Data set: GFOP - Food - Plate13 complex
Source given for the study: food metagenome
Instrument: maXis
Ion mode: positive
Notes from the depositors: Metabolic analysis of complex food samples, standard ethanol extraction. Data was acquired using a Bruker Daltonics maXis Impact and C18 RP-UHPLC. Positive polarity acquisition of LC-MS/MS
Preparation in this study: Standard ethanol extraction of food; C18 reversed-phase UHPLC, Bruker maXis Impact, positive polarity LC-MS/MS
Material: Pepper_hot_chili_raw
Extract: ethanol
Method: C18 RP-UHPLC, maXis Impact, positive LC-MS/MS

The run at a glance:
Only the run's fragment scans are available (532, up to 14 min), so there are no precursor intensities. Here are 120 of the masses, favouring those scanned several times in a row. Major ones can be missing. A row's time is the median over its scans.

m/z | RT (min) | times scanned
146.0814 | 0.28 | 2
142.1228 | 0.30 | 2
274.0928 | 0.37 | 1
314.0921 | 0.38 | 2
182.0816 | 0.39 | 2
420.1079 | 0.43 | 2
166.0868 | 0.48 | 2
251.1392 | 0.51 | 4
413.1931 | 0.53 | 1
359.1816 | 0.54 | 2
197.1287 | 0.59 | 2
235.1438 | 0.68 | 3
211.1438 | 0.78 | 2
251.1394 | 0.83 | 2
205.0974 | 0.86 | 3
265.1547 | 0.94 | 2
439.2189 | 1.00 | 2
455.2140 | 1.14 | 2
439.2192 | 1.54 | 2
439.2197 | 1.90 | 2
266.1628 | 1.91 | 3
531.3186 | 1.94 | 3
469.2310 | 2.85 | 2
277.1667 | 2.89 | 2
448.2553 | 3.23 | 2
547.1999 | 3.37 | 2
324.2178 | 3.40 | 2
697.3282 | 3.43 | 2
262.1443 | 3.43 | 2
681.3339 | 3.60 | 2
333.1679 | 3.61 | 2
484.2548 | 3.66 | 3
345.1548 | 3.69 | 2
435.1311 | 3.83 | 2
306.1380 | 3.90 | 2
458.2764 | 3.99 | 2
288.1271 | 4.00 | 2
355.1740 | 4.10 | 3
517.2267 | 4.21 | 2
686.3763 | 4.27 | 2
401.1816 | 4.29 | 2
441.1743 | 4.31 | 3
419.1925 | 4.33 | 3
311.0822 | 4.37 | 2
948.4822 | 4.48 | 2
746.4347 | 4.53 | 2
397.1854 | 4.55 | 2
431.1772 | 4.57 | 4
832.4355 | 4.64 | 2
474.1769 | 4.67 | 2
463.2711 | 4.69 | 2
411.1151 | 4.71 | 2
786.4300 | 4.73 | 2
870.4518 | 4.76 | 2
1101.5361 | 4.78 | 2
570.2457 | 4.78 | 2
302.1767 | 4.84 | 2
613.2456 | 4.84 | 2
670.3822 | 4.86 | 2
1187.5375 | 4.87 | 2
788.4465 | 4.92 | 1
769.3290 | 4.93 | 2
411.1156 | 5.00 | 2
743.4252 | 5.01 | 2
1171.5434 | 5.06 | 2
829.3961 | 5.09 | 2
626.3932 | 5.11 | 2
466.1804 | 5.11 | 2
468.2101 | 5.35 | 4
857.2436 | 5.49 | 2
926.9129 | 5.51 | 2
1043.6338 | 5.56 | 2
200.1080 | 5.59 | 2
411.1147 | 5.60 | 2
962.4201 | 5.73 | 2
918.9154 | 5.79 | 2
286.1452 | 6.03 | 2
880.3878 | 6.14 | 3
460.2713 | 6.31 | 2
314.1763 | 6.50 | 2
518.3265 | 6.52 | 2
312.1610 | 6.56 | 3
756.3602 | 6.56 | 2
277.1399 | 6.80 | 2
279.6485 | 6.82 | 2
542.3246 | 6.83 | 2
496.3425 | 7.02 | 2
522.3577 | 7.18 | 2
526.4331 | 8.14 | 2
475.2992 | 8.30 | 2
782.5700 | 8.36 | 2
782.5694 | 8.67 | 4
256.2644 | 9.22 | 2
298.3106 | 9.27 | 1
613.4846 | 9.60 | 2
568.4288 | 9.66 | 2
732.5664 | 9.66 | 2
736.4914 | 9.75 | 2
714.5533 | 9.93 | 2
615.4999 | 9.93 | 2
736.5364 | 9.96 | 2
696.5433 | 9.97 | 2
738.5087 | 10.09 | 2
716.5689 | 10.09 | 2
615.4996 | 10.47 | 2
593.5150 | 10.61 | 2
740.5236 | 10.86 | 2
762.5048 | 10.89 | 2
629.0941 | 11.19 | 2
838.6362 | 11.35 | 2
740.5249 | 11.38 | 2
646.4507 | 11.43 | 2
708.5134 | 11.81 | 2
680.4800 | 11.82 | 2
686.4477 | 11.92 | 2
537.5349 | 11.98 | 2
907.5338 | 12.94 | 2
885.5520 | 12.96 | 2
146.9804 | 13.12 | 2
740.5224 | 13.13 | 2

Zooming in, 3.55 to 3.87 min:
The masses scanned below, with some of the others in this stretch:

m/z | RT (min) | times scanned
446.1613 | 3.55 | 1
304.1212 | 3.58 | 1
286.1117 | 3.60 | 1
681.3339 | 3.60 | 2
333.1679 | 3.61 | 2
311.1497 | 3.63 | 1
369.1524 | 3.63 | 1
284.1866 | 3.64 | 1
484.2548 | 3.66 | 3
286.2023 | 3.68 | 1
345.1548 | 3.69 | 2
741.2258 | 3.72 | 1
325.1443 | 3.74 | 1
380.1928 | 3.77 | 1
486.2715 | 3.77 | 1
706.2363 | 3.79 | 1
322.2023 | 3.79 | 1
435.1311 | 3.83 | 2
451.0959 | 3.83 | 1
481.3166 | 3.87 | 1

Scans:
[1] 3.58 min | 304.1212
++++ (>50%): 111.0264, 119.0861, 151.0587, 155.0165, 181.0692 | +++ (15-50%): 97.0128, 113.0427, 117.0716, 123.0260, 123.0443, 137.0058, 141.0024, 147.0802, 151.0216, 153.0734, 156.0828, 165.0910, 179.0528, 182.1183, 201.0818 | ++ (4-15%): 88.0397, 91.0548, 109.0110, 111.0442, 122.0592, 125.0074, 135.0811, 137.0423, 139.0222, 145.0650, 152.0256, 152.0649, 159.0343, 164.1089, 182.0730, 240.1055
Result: C13H22NO5S+; most likely C13H21NO5S as [M+H]+. No structure assigned.
Fragment ions:
  m/z 88.0397 C3H6NO2+
  m/z 91.0548 C7H7+
  m/z 109.0110 C6H5S+ loss of C7H17NO5
  m/z 111.0264 C6H7S+ loss of C7H15NO5
  m/z 111.0442 C6H7O2+ loss of C7H15NO3S
  m/z 113.0427 C6H9S+ loss of C7H13NO5
  m/z 119.0861 C9H11+ loss of C4H11NO5S
  m/z 123.0260 C7H7S+ loss of C6H15NO5
  m/z 123.0443 C7H7O2+ loss of C6H15NO3S
  m/z 135.0811 C9H11O+ loss of C4H11NO4S
  m/z 137.0058 C7H5OS+
  m/z 137.0423 C8H9S+ loss of C5H13NO5
  m/z 139.0222 C7H7OS+ loss of C6H15NO4
  m/z 145.0650 C10H9O+
  m/z 147.0802 C10H11O+
  m/z 151.0216 C8H7OS+
  m/z 151.0587 C9H11S+ loss of C4H11NO5
  m/z 153.0734 C9H13S+ loss of C4H9NO5
  m/z 155.0165 C7H7O2S+ loss of C6H15NO3
  m/z 164.1089 C10H14NO+ loss of C3H8O4S
  m/z 165.0910 C10H13O2+ loss of C3H9NO3S
  m/z 179.0528 C10H11OS+
  m/z 181.0692 C10H13OS+ loss of C3H9NO4
  m/z 182.1183 C10H16NO2+ loss of C3H6O3S
  m/z 240.1055 C12H18NO2S+ loss of CH2O2 + H2O

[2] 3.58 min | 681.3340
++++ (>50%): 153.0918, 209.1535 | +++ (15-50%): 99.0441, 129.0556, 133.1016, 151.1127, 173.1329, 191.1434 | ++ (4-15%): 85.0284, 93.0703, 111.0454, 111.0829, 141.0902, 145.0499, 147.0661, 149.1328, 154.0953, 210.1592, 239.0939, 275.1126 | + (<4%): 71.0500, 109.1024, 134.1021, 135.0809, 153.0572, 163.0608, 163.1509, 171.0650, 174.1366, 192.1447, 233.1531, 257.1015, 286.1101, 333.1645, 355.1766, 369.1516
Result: Small ions: 173.1329 C13H17+, 149.1328 C11H17+, 133.1016 C10H13+, 93.0703 C7H9+.

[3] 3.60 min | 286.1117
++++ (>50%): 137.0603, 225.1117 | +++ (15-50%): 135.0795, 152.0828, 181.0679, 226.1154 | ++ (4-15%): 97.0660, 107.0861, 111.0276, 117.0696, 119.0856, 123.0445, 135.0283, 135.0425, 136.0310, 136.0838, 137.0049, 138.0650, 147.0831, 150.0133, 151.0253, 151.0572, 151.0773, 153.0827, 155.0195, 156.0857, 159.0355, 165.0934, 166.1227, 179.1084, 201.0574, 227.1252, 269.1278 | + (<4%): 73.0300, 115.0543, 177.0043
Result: Composition C13H20NO4S+; not identified further. This ion alone may not settle the call.
Fragment ions:
  m/z 97.0660 C6H9O+ loss of C7H11NO3S
  m/z 107.0861 C8H11+ loss of C5H9NO4S
  m/z 111.0276 C6H7S+ loss of C7H13NO4
  m/z 117.0696 C9H9+ loss of C4H11NO4S
  m/z 119.0856 C9H11+ loss of C4H9NO4S
  m/z 123.0445 C7H7O2+ loss of C6H13NO2S
  m/z 137.0603 C8H9O2+ loss of C5H11NO2S
  m/z 151.0572 C9H11S+ loss of C4H9NO4
  m/z 152.0828 C9H12O2+•
  m/z 156.0857 C8H14NS+ loss of C5H6O4
  m/z 166.1227 C10H16NO+ loss of C3H4O3S
  m/z 179.1084 C11H15O2+ loss of C2H5NO2S
  m/z 181.0679 C10H13OS+ loss of C3H7NO3
  m/z 201.0574 C9H13O3S+ loss of C4H7NO
  m/z 225.1117 C12H17O4+ loss of CH3NS

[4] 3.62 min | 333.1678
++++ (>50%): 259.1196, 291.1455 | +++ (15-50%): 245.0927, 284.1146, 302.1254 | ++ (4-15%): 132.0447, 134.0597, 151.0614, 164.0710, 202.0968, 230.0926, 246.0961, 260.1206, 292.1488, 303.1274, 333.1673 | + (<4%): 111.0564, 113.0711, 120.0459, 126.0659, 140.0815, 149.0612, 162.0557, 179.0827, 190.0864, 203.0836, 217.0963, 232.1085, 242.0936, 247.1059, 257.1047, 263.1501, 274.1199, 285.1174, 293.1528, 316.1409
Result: C15H21N6O3+; most likely C15H20N6O3 as [M+H]+. No structure assigned.
Fragment ions:
  m/z 132.0447 C8H6NO+
  m/z 134.0597 C8H8NO+ loss of C7H13N5O2
  m/z 151.0614 C6H7N4O+ loss of C9H14N2O2
  m/z 164.0710 C9H10NO2+ loss of C6H11N5O
  m/z 230.0926 C12H12N3O2+ loss of C3H9N3O
  m/z 245.0927 C13H13N2O3+ loss of C2H8N4
  m/z 259.1196 C13H15N4O2+ loss of C2H6N2O
  m/z 284.1146 C14H14N5O2+
  m/z 291.1455 C14H19N4O3+ loss of CH2N2
  m/z 302.1254 C14H16N5O3+ loss of CH5N
  m/z 333.1673 C15H21N6O3+ (precursor)

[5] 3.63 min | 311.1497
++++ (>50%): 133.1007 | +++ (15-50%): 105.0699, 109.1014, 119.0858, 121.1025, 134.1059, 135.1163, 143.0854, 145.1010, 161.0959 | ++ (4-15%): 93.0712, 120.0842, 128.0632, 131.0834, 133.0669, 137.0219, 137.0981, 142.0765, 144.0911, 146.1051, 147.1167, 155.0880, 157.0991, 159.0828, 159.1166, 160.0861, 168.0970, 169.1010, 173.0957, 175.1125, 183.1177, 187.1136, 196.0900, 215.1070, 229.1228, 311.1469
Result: C16H23O6+; most likely C16H22O6 as [M+H]+. No structure assigned.
Fragment ions:
  m/z 93.0712 C7H9+
  m/z 105.0699 C8H9+
  m/z 109.1014 C8H13+
  m/z 119.0858 C9H11+ loss of C7H12O6
  m/z 121.1025 C9H13+ loss of C7H10O6
  m/z 133.1007 C10H13+ loss of C6H10O6
  m/z 135.1163 C10H15+ loss of C6H8O6
  m/z 143.0854 C11H11+ loss of C5H12O6
  m/z 145.1010 C11H13+ loss of C5H10O6
  m/z 147.1167 C11H15+ loss of C5H8O6
  m/z 159.1166 C12H15+ loss of C4H8O6
  m/z 161.0959 C11H13O+ loss of C5H10O5
  m/z 169.1010 C13H13+
  m/z 173.0957 C12H13O+ loss of C4H10O5
  m/z 175.1125 C12H15O+ loss of C4H8O5
  m/z 183.1177 C14H15+
  m/z 187.1136 C13H15O+ loss of C3H8O5
  m/z 215.1070 C14H15O2+
  m/z 229.1228 C15H17O2+
  m/z 311.1469 C16H23O6+ (precursor)

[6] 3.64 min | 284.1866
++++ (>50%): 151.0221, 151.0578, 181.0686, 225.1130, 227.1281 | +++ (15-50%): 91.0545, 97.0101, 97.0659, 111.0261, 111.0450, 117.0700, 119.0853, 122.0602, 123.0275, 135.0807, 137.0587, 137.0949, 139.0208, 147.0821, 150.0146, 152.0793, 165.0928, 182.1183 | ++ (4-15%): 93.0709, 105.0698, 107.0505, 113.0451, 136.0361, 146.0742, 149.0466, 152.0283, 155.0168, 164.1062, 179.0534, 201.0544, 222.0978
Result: Ion formula probably C15H26NO4+.

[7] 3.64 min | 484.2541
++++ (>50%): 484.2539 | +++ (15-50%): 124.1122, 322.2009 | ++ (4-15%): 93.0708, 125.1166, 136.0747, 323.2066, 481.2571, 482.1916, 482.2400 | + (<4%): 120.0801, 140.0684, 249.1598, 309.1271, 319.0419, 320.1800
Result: C24H38NO9+; most likely C24H37NO9 as [M+H]+. No structure assigned.
Fragment ions:
  m/z 93.0708 C7H9+
  m/z 124.1122 C8H14N+
  m/z 320.1800 C22H24O2+•
  m/z 322.2009 C18H28NO4+ loss of C6H10O5
  m/z 484.2539 C24H38NO9+ (precursor)

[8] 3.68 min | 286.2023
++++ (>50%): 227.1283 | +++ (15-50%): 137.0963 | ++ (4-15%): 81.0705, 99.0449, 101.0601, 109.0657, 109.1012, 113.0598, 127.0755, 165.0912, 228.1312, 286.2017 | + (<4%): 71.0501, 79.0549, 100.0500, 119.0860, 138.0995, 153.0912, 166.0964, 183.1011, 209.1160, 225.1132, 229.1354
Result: Composition C15H28NO4+; not identified further.
Fragment ions:
  m/z 81.0705 C6H9+
  m/z 99.0449 C5H7O2+ loss of C10H21NO2
  m/z 101.0601 C5H9O2+ loss of C10H19NO2
  m/z 109.0657 C7H9O+ loss of C8H19NO3
  m/z 109.1012 C8H13+ loss of C7H15NO4
  m/z 113.0598 C6H9O2+ loss of C9H19NO2
  m/z 127.0755 C7H11O2+ loss of C8H17NO2
  m/z 137.0963 C9H13O+ loss of C6H15NO3
  m/z 227.1283 C12H19O4+ loss of C3H9N
  m/z 286.2017 C15H28NO4+ (precursor)

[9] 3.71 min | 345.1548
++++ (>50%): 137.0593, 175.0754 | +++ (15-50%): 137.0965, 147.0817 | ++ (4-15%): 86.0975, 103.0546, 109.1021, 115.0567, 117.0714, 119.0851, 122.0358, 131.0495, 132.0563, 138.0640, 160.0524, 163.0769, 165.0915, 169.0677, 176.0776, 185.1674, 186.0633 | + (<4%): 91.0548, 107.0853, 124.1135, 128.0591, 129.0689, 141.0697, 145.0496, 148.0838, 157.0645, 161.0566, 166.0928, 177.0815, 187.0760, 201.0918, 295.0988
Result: Precursor loses C6H12O6 to 165.0915. Small ions: 117.0714 C9H9+, 109.1021 C8H13+, 86.0975 C5H12N+. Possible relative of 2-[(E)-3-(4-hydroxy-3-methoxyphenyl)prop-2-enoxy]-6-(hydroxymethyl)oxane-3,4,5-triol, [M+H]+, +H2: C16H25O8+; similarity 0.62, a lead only.

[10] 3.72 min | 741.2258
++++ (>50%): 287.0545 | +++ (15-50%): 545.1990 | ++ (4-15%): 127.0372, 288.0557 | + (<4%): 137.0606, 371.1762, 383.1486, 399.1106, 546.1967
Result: Formula candidates: C31H42NaO19+, score 0.28.

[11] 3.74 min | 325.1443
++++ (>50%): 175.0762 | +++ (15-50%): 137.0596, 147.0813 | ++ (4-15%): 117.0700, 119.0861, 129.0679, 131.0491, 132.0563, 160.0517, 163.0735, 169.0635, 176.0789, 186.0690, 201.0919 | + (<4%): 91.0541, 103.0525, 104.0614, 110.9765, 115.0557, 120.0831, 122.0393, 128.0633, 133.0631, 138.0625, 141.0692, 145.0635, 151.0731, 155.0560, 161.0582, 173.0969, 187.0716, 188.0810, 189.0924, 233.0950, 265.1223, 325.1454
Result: Composition C20H21O4+; not identified further.
Fragment ions:
  m/z 117.0700 C9H9+
  m/z 119.0861 C9H11+
  m/z 131.0491 C9H7O+ loss of C11H14O3
  m/z 137.0596 C8H9O2+ loss of C12H12O2
  m/z 147.0813 C10H11O+ loss of C10H10O3
  m/z 175.0762 C11H11O2+ loss of C9H10O2
  m/z 201.0919 C13H13O2+ loss of C7H8O2
  m/z 325.1454 C20H21O4+ (precursor)

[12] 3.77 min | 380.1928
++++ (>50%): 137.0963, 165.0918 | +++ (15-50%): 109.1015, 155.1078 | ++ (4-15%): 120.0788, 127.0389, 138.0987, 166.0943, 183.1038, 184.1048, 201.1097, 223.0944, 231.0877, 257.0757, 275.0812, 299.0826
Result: C16H30NO9+; most likely C16H26O9 as [M+NH4]+. No structure assigned.
Fragment ions:
  m/z 109.1015 C8H13+
  m/z 127.0389 C6H7O3+
  m/z 137.0963 C9H13O+
  m/z 155.1078 C9H15O2+
  m/z 165.0918 C10H13O2+
  m/z 183.1038 C13H13N+•
  m/z 231.0877 C10H15O6+ loss of C6H15NO3
Ranked candidates for C16H26O9 [M+NH4]+:
  CC1=C(COC2OC(CO)C(O)C(O)C2O)C(C(CO)C(=O)O)CC1: 0.15
  none of these: 0.85

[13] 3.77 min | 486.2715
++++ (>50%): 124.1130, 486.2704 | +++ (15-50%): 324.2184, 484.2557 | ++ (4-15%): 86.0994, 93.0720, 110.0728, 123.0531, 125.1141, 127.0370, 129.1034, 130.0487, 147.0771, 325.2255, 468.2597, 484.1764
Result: Composition C24H40NO9+; not identified further.
Fragment ions:
  m/z 124.1130 C8H14N+
  m/z 324.2184 C18H30NO4+ loss of C6H10O5
  m/z 468.2597 C24H38NO8+ loss of H2O
  m/z 486.2704 C24H40NO9+ (precursor)

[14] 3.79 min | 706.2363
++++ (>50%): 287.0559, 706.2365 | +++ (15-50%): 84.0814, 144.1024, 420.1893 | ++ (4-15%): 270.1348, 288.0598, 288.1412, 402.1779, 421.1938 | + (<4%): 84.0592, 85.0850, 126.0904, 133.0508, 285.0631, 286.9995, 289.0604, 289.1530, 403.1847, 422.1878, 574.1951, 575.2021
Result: C33H40NO16+; most likely C33H39NO16 as [M+H]+. No structure assigned. Class: Flavonoids.
Fragment ions:
  m/z 84.0814 C5H10N+
  m/z 144.1024 C7H14NO2+
  m/z 270.1348 C13H20NO5+
  m/z 287.0559 C15H11O6+
  m/z 288.1412 C20H18NO+
  m/z 402.1779 C18H28NO9+
  m/z 420.1893 C18H30NO10+
  m/z 574.1951 C28H32NO12+ loss of C5H8O4
  m/z 706.2365 C33H40NO16+ (precursor)

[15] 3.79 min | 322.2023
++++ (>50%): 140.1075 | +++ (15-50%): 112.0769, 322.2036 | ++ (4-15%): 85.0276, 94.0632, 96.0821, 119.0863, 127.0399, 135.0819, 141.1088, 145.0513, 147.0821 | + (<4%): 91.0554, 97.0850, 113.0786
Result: Ion formula probably C18H28NO4+.
Fragment ions:
  m/z 85.0276 C4H5O2+
  m/z 96.0821 C6H10N+
  m/z 112.0769 C6H10NO+
  m/z 119.0863 C9H11+
  m/z 127.0399 C6H7O3+ loss of C12H21NO
  m/z 135.0819 C9H11O+ loss of C9H17NO3
  m/z 140.1075 C8H14NO+ loss of C10H14O3
  m/z 145.0513 C6H9O4+ loss of C12H19N
  m/z 147.0821 C10H11O+ loss of C8H17NO3
  m/z 322.2036 C18H28NO4+ (precursor)

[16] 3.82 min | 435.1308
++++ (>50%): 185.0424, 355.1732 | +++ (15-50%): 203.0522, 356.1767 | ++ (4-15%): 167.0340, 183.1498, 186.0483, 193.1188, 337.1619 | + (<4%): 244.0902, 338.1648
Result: C16H28NaO10S+; most likely C16H28O10S as [M+Na]+. No structure assigned.
Fragment ions:
  m/z 167.0340 C8H7O4+
  m/z 337.1619 C16H26NaO6+ loss of H2O4S
  m/z 355.1732 C16H28NaO7+ loss of SO3

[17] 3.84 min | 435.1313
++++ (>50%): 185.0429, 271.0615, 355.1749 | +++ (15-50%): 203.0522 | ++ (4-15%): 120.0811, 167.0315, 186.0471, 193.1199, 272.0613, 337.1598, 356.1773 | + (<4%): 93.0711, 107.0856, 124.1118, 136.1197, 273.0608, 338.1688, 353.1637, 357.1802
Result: C16H28NaO10S+; most likely C16H28O10S as [M+Na]+. No structure assigned.
Fragment ions:
  m/z 167.0315 C6H8NaO4+
  m/z 193.1199 C10H18NaO2+
  m/z 271.0615 C10H16NaO5S+ loss of C6H12O5
  m/z 355.1749 C16H28NaO7+ loss of SO3

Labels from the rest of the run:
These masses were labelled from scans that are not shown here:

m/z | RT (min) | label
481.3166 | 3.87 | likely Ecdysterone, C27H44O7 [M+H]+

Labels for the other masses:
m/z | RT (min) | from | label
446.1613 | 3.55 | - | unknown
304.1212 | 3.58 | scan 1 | probably C13H21NO5S [M+H]+
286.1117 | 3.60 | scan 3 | probably C13H20NO4S+
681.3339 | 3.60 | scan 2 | unknown
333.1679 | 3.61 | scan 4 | probably C15H20N6O3 [M+H]+
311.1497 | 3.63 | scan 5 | probably C16H22O6 [M+H]+
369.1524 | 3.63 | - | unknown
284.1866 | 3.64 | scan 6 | tentatively C15H26NO4+
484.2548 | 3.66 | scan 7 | probably C24H37NO9 [M+H]+
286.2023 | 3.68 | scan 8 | C15H28NO4+
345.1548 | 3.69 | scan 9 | unknown
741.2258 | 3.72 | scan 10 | unknown
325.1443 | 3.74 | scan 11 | C20H21O4+
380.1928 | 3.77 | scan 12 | probably C16H26O9 [M+NH4]+
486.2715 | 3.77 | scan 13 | C24H40NO9+
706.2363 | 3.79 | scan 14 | probably C33H39NO16 [M+H]+
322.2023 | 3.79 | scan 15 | tentatively C18H28NO4+
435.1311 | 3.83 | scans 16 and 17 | probably C16H28O10S [M+Na]+
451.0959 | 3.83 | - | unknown